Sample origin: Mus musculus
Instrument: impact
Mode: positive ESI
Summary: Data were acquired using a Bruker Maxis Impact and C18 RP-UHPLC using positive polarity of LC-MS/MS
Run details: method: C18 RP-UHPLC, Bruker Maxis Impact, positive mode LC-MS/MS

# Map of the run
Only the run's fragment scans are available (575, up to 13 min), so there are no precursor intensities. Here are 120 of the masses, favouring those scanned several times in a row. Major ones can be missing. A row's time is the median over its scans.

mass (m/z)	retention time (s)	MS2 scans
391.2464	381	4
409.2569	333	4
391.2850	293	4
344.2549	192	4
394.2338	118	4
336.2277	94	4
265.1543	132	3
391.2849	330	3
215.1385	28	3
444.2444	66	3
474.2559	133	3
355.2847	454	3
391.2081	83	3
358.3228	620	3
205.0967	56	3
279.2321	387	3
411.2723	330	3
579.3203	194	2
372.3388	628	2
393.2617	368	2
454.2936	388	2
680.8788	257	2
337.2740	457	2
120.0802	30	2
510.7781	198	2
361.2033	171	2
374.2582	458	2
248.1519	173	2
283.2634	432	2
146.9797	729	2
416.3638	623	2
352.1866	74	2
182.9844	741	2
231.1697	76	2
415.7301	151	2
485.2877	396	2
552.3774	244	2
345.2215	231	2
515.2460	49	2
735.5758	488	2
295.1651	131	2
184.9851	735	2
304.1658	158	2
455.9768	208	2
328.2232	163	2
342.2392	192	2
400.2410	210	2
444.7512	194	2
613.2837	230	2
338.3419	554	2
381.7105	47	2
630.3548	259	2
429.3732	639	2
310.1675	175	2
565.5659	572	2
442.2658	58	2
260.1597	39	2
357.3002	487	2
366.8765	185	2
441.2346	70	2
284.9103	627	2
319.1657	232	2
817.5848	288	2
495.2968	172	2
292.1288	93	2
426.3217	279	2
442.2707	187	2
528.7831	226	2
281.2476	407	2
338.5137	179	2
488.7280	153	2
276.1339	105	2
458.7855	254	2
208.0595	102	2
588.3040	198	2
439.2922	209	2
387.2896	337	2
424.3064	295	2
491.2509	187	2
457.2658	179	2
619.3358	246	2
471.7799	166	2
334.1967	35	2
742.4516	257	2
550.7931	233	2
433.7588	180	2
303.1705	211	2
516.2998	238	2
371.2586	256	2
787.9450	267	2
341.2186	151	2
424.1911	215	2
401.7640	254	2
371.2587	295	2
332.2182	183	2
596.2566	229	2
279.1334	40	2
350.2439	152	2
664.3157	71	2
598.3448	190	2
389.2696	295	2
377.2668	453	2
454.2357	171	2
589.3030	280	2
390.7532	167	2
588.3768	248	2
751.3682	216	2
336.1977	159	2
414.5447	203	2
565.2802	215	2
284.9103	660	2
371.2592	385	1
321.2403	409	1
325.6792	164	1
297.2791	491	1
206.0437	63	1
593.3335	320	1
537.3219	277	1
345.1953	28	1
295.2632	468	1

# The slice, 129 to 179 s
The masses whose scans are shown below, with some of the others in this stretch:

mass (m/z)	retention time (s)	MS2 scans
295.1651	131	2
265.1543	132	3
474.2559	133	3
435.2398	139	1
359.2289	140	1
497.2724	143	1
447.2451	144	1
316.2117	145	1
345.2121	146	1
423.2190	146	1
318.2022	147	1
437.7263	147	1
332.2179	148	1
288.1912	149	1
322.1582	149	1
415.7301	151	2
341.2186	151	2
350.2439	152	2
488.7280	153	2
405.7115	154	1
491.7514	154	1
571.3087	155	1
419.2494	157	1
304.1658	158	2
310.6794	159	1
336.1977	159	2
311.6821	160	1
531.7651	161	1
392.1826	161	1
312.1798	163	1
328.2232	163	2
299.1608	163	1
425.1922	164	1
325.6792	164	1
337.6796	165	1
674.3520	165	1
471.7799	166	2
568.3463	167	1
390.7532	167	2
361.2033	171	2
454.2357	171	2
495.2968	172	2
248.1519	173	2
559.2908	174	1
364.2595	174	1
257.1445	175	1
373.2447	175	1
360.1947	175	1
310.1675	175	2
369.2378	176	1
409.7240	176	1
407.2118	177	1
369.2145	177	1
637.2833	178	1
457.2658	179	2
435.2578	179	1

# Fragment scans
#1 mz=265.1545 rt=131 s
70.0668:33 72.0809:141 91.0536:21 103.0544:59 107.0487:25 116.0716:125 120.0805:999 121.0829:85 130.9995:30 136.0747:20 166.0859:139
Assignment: C14H21N2O3+; most likely C14H20N2O3 as [M+H]+. No structure assigned. Confidence 0.98. Class: Carboxylic acids and derivatives.
Assigned peaks: 166.0859: C9H12NO2+ (loss of C5H9NO) | 103.0544: C8H7+ (loss of C6H14N2O3) | 72.0809: C4H10N+ (loss of C10H11NO3)
Possible structures for C14H20N2O3 [M+H]+ (probability): Valylphenylalanine, CC(C)C(N)C(=O)NC(Cc1ccccc1)C(=O)O, p=0.10 | none of these, p=0.90

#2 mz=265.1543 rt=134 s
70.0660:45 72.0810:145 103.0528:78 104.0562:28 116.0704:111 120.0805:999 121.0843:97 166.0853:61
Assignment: C14H21N2O3+; most likely C14H20N2O3 as [M+H]+. No structure assigned. Confidence 0.98. Class: Carboxylic acids and derivatives.
Assigned peaks: 166.0853: C9H12NO2+ (loss of C5H9NO) | 116.0704: C5H10NO2+ (loss of C9H11NO) | 72.0810: C4H10N+ (loss of C10H11NO3)
Possible structures for C14H20N2O3 [M+H]+ (probability): Valylphenylalanine, CC(C)C(N)C(=O)NC(Cc1ccccc1)C(=O)O, p=0.10 | none of these, p=0.90

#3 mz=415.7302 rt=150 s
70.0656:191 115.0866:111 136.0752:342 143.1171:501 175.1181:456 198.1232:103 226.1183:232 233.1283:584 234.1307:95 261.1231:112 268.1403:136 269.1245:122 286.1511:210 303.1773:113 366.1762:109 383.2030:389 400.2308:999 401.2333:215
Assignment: Low-mass fragments fit 115.0866 C5H11N2O+, 70.0656 C4H8N+. Commonly read as 70.0656 (proline immonium), though other structures fit.

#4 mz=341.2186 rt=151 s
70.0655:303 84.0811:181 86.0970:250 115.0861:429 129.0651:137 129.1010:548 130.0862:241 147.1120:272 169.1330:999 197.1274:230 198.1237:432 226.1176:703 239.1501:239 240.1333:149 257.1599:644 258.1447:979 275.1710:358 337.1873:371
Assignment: C16H29N4O4+; most likely C16H28N4O4 as [M+H]+. No structure assigned. Confidence 0.83.
Assigned peaks: 275.1710: C11H23N4O4+ (loss of C5H6) | 258.1447: C11H20N3O4+ (loss of C5H9N) | 257.1599: C11H21N4O3+ (loss of C5H8O) | 240.1333: C11H18N3O3+ (loss of C5H11NO) | 239.1501: C11H19N4O2+ (loss of C5H10O2) | 226.1176: C10H16N3O3+ (loss of C6H13NO) | 198.1237: C9H16N3O2+ (loss of C7H13NO2) | 197.1274: C10H17N2O2+ (loss of C6H12N2O2) | 169.1330: C9H17N2O+ (loss of C7H12N2O3) | 147.1120: C6H15N2O2+ (loss of C10H14N2O2) | 130.0862: C6H12NO2+ | 129.1010: C6H13N2O+ | 129.0651: C5H9N2O2+ | 115.0861: C5H11N2O+ | 86.0970: C5H12N+ | 84.0811: C5H10N+ | 70.0655: C4H8N+

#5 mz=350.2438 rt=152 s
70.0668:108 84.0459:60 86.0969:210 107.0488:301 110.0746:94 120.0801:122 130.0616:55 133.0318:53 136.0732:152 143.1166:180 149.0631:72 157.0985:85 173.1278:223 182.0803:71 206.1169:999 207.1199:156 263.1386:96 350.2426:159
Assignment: C19H32N3O3+; most likely C19H31N3O3 as [M+H]+. No structure assigned. A better scan would help confirm this. Confidence 0.70.
Assigned peaks: 350.2426: C19H32N3O3+ precursor | 263.1386: C14H19N2O3+ (loss of C5H13N) | 206.1169: C12H16NO2+ (loss of C7H16N2O) | 182.0803: C9H12NO3+ (loss of C10H20N2) | 173.1278: C8H17N2O2+ (loss of C11H15NO) | 143.1166: C7H15N2O+ | 130.0616: C4H8N3O2+ | 107.0488: C7H7O+ | 86.0969: C5H12N+
Possible structures for C19H31N3O3 [M+H]+ (probability): CCC(=O)NCCCCNCCCNC(=O)CCc1ccc(O)cc1 (in silico), p=0.11 | none of these, p=0.89

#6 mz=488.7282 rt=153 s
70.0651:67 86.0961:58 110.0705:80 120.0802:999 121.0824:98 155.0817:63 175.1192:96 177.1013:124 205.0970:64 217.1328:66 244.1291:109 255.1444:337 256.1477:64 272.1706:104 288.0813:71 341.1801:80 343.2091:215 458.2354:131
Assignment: Low-mass fragments fit 110.0705 C5H8N3+, 86.0961 C5H12N+, 70.0651 C4H8N+.

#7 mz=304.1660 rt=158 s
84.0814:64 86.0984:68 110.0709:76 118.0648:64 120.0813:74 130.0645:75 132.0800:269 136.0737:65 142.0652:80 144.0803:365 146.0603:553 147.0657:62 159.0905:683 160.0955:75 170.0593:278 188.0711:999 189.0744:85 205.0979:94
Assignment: [M+H]+ of C16H21N3O3; a weak lead is Val-trp, CC(C)C(N)C(=O)NC(Cc1c[nH]c2ccccc12)C(=O)O or something close to it. Confidence 0.61. Class: Carboxylic acids and derivatives.
Assigned peaks: 188.0711: C11H10NO2+ (loss of C5H12N2O) | 170.0593: C11H8NO+ (loss of C5H14N2O2) | 159.0905: C10H11N2+ (loss of C6H11NO3) | 146.0603: C9H8NO+ (loss of C7H14N2O2) | 144.0803: C10H10N+ (loss of C6H12N2O3) | 142.0652: C10H8N+ (loss of C6H14N2O3) | 132.0800: C9H10N+ (loss of C7H12N2O3) | 130.0645: C9H8N+ (loss of C7H14N2O3) | 118.0648: C8H8N+ (loss of C8H14N2O3) | 110.0709: C5H8N3+ (loss of C11H14O3) | 84.0814: C5H10N+

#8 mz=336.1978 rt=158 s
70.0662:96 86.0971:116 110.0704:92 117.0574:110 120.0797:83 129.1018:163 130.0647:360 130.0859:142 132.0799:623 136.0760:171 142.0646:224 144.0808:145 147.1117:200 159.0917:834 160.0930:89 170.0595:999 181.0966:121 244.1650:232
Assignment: Low-mass fragments fit 147.1117 C6H15N2O2+, 144.0808 C10H10N+, 136.0760 C8H10NO+, 132.0799 C9H10N+, 130.0647 C9H8N+, 110.0704 C5H8N3+, 86.0971 C5H12N+. Commonly read as 136.0760 (tyrosine immonium), 130.0647 (indole methylene), though other structures fit.

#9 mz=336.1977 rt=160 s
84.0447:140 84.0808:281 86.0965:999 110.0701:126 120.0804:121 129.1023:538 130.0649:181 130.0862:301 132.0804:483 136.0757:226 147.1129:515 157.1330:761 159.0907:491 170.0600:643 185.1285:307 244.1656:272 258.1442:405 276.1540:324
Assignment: Low-mass fragments fit 136.0757 C8H10NO+, 132.0804 C9H10N+, 130.0862 C6H12NO2+, 130.0649 C9H8N+, 129.1023 C6H13N2O+, 110.0701 C5H8N3+, 86.0965 C5H12N+, 84.0808 C5H10N+, 84.0447 C4H6NO+. Commonly read as 136.0757 (tyrosine immonium), 130.0649 (indole methylene), 86.0965 (leucine or isoleucine immonium), though other structures fit.

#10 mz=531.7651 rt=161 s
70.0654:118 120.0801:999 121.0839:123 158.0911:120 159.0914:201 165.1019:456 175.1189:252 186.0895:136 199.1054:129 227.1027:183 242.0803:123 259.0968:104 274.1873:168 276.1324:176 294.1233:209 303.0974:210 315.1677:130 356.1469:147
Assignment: Low-mass fragments fit 159.0914 C10H11N2+, 158.0911 C6H12N3O2+, 70.0654 C4H8N+. Commonly read as 159.0914 (tryptophan immonium), though other structures fit.

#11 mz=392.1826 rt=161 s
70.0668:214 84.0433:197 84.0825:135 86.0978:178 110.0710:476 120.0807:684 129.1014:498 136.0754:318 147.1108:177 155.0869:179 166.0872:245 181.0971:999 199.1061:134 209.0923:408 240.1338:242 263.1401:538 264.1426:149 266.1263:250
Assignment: C19H26N3O6+; most likely C19H25N3O6 as [M+H]+. No structure assigned. Confidence 0.77.
Assigned peaks: 266.1263: C13H18N2O4+• | 263.1401: C17H17N3+• | 240.1338: C11H18N3O3+ (loss of C8H8O3) | 209.0923: C10H13N2O3+ (loss of C9H13NO3) | 199.1061: C9H15N2O3+ (loss of C10H11NO3) | 181.0971: C9H13N2O2+ | 136.0754: C8H10NO+ | 129.1014: C6H13N2O+ | 110.0710: C5H8N3+ | 84.0433: C4H6NO+

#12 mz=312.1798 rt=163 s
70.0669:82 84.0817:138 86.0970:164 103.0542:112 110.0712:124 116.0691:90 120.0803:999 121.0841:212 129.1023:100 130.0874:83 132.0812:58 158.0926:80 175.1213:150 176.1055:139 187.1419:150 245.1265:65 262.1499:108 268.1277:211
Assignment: Low-mass fragments fit 132.0812 C9H10N+, 129.1023 C6H13N2O+, 103.0542 C8H7+, 86.0970 C5H12N+. Commonly read as 86.0970 (leucine or isoleucine immonium), though other structures fit.

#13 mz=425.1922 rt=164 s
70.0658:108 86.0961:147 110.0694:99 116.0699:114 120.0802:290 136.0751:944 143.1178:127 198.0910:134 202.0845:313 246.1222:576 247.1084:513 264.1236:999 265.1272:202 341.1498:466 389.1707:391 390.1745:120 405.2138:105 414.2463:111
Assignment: C20H29N2O8+; most likely C20H28N2O8 as [M+H]+. No structure assigned. A better scan would help confirm this. Confidence 0.90.
Assigned peaks: 389.1707: C20H25N2O6+ (loss of 2 H2O) | 341.1498: C19H21N2O4+ | 264.1236: C14H18NO4+ (loss of C6H11NO4) | 247.1084: C13H15N2O3+ (loss of C7H14O5) | 202.0845: C12H12NO2+ | 198.0910: C13H12NO+ | 143.1178: C7H15N2O+ | 136.0751: C8H10NO+ | 116.0699: C5H10NO2+ | 86.0961: C5H12N+ | 70.0658: C4H8N+
Possible structures for C20H28N2O8 [M+H]+ (probability): O=C(CNC(Cc1ccccc1)C(=O)N1CCCC1C(=O)O)C(O)C(O)C(O)CO (in silico), p=0.16 | O=C(O)C1CCCN1C(=O)C(Cc1ccccc1)NCC1(O)OC(CO)C(O)C1O (in silico), p=0.03 | none of these, p=0.81

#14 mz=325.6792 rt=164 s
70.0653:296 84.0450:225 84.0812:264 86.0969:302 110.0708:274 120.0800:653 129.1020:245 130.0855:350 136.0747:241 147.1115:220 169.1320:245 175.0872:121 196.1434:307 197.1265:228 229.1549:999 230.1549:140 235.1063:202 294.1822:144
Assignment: Low-mass fragments fit 110.0708 C5H8N3+, 86.0969 C5H12N+, 84.0812 C5H10N+, 84.0450 C4H6NO+, 70.0653 C4H8N+. Commonly read as 110.0708 (histidine immonium), 86.0969 (leucine or isoleucine immonium), 84.0812 (lysine or pipecolate immonium), though other structures fit.

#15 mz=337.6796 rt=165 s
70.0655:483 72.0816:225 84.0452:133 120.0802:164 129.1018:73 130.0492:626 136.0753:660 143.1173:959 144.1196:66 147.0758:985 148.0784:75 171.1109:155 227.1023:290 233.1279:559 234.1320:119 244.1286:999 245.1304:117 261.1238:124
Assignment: Low-mass fragments fit 130.0492 C5H8NO3+, 70.0655 C4H8N+. Commonly read as 70.0655 (proline immonium), though other structures fit.

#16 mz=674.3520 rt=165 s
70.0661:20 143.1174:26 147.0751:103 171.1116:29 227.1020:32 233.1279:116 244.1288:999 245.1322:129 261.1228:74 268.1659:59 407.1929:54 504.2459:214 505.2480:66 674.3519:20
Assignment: [M+H]+ of C32H47N7O9; a weak lead is CC(N)C(=O)NC(C(=O)N1CCCC1C(=O)NC(Cc1ccc(O)cc1)C(=O)N1CCCC1C(=O)NC(CCC(N)=O)C(=O)O)C(C)C or something close to it. Confidence 0.51.
Assigned peaks: 674.3519: C32H48N7O9+ precursor | 261.1228: C14H17N2O3+ | 233.1279: C13H17N2O2+ | 147.0751: C5H11N2O3+

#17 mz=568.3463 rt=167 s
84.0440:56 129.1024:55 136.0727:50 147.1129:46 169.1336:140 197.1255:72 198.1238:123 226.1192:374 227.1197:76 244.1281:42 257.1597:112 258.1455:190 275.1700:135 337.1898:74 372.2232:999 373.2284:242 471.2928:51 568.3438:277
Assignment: Likely CC(C)C(NC(=O)C1CCCN1)C(=O)N1CCCC1C(=O)NC(CCC(N)=O)C(=O)NC(CCCCN)C(=O)O or a close isomer (C26H45N7O7, [M+H]+). Confidence 0.73. Class: Polypeptides.
Assigned peaks: 568.3438: C26H46N7O7+ precursor | 471.2928: C21H39N6O6+ (loss of C5H7NO) | 372.2232: C16H30N5O5+ (loss of C10H16N2O2) | 275.1700: C11H23N4O4+ | 257.1597: C11H21N4O3+ | 244.1281: C10H18N3O4+ | 198.1238: C9H16N3O2+ | 169.1336: C9H17N2O+ | 147.1129: C6H15N2O2+ | 129.1024: C6H13N2O+ | 84.0440: C4H6NO+

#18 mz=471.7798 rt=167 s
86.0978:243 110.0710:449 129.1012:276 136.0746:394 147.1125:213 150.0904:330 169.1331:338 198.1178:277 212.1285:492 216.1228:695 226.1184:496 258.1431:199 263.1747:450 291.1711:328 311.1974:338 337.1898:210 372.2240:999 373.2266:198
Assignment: Low-mass fragments fit 147.1125 C6H15N2O2+.

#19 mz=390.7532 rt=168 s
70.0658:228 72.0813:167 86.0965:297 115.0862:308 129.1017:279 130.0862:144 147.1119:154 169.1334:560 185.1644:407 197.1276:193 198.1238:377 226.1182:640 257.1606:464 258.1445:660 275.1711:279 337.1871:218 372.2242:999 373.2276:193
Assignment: Low-mass fragments fit 169.1334 C9H17N2O+, 147.1119 C6H15N2O2+, 130.0862 C6H12NO2+, 115.0862 C5H11N2O+, 86.0965 C5H12N+, 72.0813 C4H10N+, 70.0658 C4H8N+. Commonly read as 86.0965 (leucine or isoleucine immonium), 70.0658 (proline immonium), though other structures fit.

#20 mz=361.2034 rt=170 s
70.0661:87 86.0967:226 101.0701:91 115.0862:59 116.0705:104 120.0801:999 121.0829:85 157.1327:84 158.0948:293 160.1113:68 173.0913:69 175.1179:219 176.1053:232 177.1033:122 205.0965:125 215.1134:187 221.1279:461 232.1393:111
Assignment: Low-mass fragments fit 160.1113 C11H14N+, 116.0705 C5H10NO2+, 115.0862 C5H11N2O+, 101.0701 C4H9N2O+, 86.0967 C5H12N+. Commonly read as 86.0967 (leucine or isoleucine immonium), though other structures fit.

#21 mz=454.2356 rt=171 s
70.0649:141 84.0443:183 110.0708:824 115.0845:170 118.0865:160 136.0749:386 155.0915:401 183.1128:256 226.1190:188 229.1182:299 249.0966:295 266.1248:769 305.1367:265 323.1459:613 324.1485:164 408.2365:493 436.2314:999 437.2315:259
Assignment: Low-mass fragments fit 155.0915 C6H11N4O+, 118.0865 C5H12NO2+, 110.0708 C5H8N3+, 84.0443 C4H6NO+, 70.0649 C4H8N+. Commonly read as 110.0708 (histidine immonium), 84.0443 (glutamate or glutamine fragment), though other structures fit.

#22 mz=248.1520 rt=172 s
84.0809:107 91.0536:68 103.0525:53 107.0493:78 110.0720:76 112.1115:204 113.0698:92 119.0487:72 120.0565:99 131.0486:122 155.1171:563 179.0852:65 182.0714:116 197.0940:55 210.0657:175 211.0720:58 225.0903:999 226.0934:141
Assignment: Low-mass fragments fit 113.0698 C5H9N2O+, 112.1115 C7H14N+, 84.0809 C5H10N+.

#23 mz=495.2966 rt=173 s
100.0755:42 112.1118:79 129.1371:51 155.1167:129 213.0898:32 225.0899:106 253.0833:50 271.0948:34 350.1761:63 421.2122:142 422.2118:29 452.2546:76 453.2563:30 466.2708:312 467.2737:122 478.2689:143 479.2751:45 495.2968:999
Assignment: C28H39N4O4+; most likely C28H38N4O4 as [M+H]+. No structure assigned. Confidence 0.75. Class: Macrolactams.
Assigned peaks: 495.2968: C28H39N4O4+ precursor | 478.2689: C28H36N3O4+ (loss of NH3) | 466.2708: C27H36N3O4+ (loss of CH3N) | 452.2546: C26H34N3O4+ (loss of C2H5N) | 421.2122: C25H29N2O4+ (loss of C3H10N2) | 271.0948: C16H15O4+ | 253.0833: C14H11N3O2+• | 225.0899: C15H13O2+ | 213.0898: C14H13O2+ | 155.1167: C8H15N2O+ | 112.1118: C7H14N+ | 100.0755: C5H10NO+
Possible structures for C28H38N4O4 [M+H]+ (probability): O=C1CC2NCCCNCCCCN(CCCN1)C(=O)CCc1ccc(O)c(c1)Oc1ccc2cc1 (in silico), p=0.17 | none of these, p=0.83

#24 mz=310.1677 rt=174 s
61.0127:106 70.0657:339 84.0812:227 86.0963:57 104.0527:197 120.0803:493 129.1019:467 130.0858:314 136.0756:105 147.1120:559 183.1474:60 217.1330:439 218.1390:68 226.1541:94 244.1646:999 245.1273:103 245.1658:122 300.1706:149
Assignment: Low-mass fragments fit 136.0756 C8H10NO+, 86.0963 C5H12N+, 84.0812 C5H10N+, 70.0657 C4H8N+. Commonly read as 84.0812 (lysine or pipecolate immonium), 70.0657 (proline immonium), though other structures fit.

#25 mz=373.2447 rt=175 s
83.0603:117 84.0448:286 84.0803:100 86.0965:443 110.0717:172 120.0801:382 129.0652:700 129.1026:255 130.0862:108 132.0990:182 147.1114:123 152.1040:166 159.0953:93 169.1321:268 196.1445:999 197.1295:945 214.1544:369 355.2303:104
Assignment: C17H33N4O5+; most likely C17H32N4O5 as [M+H]+. No structure assigned. Confidence 0.95.
Assigned peaks: 214.1544: C10H20N3O2+ (loss of C7H13NO3) | 196.1445: C10H18N3O+ (loss of C7H15NO4) | 169.1321: C9H17N2O+ | 130.0862: C6H12NO2+ | 129.1026: C6H13N2O+ | 129.0652: C5H9N2O2+ | 110.0717: C5H8N3+ | 86.0965: C5H12N+ | 84.0803: C5H10N+ | 84.0448: C4H6NO+ | 83.0603: C4H7N2+
Possible structures for C17H32N4O5 [M+H]+ (probability): Gln-Ile-Leu, CCC(C)C(NC(=O)C(N)CCC(N)=O)C(=O)NC(CC(C)C)C(=O)O, p=0.13 | Gln-Leu-Leu, CC(C)CC(NC(=O)C(CC(C)C)NC(=O)C(N)CCC(N)=O)C(=O)O, p=0.12 | Gln-Leu-Ile, CCC(C)C(NC(=O)C(CC(C)C)NC(=O)C(N)CCC(N)=O)C(=O)O, p=0.08 | Gln-Ile-Ile, CCC(C)C(NC(=O)C(NC(=O)C(N)CCC(N)=O)C(C)CC)C(=O)O, p=0.06 | none of these, p=0.61

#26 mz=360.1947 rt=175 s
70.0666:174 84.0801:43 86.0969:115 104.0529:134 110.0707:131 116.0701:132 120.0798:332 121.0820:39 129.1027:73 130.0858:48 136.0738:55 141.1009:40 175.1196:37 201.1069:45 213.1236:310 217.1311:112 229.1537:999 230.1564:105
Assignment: C16H30N3O4S+; most likely C16H29N3O4S as [M+H]+. No structure assigned. Confidence 0.71.
Assigned peaks: 229.1537: C11H21N2O3+ (loss of C5H9NOS) | 213.1236: C10H17N2O3+ (loss of C6H13NOS) | 141.1009: C7H13N2O+ | 130.0858: C6H12NO2+ | 129.1027: C6H13N2O+ | 116.0701: C5H10NO2+ | 110.0707: C5H8N3+ | 104.0529: C4H10NS+ | 86.0969: C5H12N+ | 84.0801: C5H10N+

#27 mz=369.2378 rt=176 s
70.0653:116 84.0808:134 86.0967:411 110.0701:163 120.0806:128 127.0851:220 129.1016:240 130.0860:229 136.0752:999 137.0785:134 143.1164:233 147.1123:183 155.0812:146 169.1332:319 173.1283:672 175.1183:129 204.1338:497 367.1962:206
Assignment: Tentative formulas, best first: C19H33N2O5+, score 0.09. Low-mass fragments fit 169.1332 C9H17N2O+, 155.0812 C7H11N2O2+, 147.1123 C6H15N2O2+, 130.0860 C6H12NO2+, 110.0701 C5H8N3+, 86.0967 C5H12N+, 84.0808 C5H10N+, 70.0653 C4H8N+. Commonly read as 110.0701 (histidine immonium), 86.0967 (leucine or isoleucine immonium), though other structures fit.

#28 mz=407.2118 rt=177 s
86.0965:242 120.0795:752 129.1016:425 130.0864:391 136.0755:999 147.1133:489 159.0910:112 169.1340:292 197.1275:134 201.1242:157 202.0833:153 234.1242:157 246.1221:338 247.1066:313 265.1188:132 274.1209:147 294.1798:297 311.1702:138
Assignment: Tentative formulas, best first: C20H31N4O3S+, score 0.11. Low-mass fragments fit 169.1340 C9H17N2O+, 159.0910 C10H11N2+, 136.0755 C8H10NO+, 130.0864 C6H12NO2+, 86.0965 C5H12N+. Commonly read as 136.0755 (tyrosine immonium), 86.0965 (leucine or isoleucine immonium), though other structures fit.

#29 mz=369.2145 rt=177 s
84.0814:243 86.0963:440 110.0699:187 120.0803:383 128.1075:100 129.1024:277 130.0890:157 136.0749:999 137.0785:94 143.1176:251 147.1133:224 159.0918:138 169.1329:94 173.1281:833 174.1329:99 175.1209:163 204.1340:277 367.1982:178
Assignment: Ion formula probably C20H30N2NaO3+. Another ion of the same compound would help confirm this. Confidence 0.74.
Assigned peaks: 175.1209: C9H16N2Na+ (loss of C11H14O3) | 173.1281: C8H17N2O2+ (loss of C12H13NaO) | 169.1329: C9H17N2O+ | 159.0918: C10H11N2+ | 143.1176: C7H15N2O+ | 136.0749: C8H10NO+ | 129.1024: C6H13N2O+ | 128.1075: C7H14NO+ | 86.0963: C5H12N+ | 84.0814: C5H10N+

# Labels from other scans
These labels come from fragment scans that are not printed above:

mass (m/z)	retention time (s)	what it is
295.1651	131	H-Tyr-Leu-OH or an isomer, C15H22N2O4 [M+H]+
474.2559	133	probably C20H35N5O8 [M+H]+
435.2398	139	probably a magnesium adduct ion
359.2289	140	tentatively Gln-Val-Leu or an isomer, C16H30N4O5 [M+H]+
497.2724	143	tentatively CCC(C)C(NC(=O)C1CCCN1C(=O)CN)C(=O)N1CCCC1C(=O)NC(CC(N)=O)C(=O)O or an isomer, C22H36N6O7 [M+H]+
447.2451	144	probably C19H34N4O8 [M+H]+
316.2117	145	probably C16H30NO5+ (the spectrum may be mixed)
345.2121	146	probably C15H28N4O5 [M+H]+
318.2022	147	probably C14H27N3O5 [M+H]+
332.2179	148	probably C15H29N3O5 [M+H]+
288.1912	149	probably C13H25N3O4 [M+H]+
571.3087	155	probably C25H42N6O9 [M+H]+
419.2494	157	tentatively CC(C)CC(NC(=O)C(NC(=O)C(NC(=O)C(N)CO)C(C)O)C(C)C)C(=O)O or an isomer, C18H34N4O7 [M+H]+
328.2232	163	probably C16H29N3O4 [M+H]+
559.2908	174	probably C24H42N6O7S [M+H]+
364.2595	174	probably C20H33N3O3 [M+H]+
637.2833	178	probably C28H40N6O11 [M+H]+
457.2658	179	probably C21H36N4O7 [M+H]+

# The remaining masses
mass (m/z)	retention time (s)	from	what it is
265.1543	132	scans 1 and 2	probably C14H20N2O3 [M+H]+
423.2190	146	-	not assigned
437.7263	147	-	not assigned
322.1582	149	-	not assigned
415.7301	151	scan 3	not assigned
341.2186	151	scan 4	probably C16H28N4O4 [M+H]+
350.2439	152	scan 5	probably C19H31N3O3 [M+H]+
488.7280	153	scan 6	not assigned
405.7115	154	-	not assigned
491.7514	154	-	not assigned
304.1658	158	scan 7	tentatively Val-trp or an isomer, C16H21N3O3 [M+H]+
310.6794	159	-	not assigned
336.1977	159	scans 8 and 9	not assigned
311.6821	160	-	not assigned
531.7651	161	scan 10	not assigned
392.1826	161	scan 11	probably C19H25N3O6 [M+H]+
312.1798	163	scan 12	not assigned
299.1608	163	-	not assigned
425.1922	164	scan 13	probably C20H28N2O8 [M+H]+
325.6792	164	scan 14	not assigned
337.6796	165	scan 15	not assigned
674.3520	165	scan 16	tentatively CC(N)C(=O)NC(C(=O)N1CCCC1C(=O)NC(Cc1ccc(O)cc1)C(=O)N1CCCC1C(=O)NC(CCC(N)=O)C(=O)O)C(C)C or an isomer, C32H47N7O9 [M+H]+
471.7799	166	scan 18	not assigned
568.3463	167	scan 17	likely CC(C)C(NC(=O)C1CCCN1)C(=O)N1CCCC1C(=O)NC(CCC(N)=O)C(=O)NC(CCCCN)C(=O)O or an isomer, C26H45N7O7 [M+H]+
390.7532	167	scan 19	not assigned
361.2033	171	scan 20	not assigned
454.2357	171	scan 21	not assigned
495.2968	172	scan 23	probably C28H38N4O4 [M+H]+
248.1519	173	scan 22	not assigned
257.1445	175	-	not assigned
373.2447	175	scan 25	probably C17H32N4O5 [M+H]+
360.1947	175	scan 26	probably C16H29N3O4S [M+H]+
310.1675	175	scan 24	not assigned
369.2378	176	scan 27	not assigned
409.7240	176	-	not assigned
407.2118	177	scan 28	not assigned
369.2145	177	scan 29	tentatively C20H30N2NaO3+
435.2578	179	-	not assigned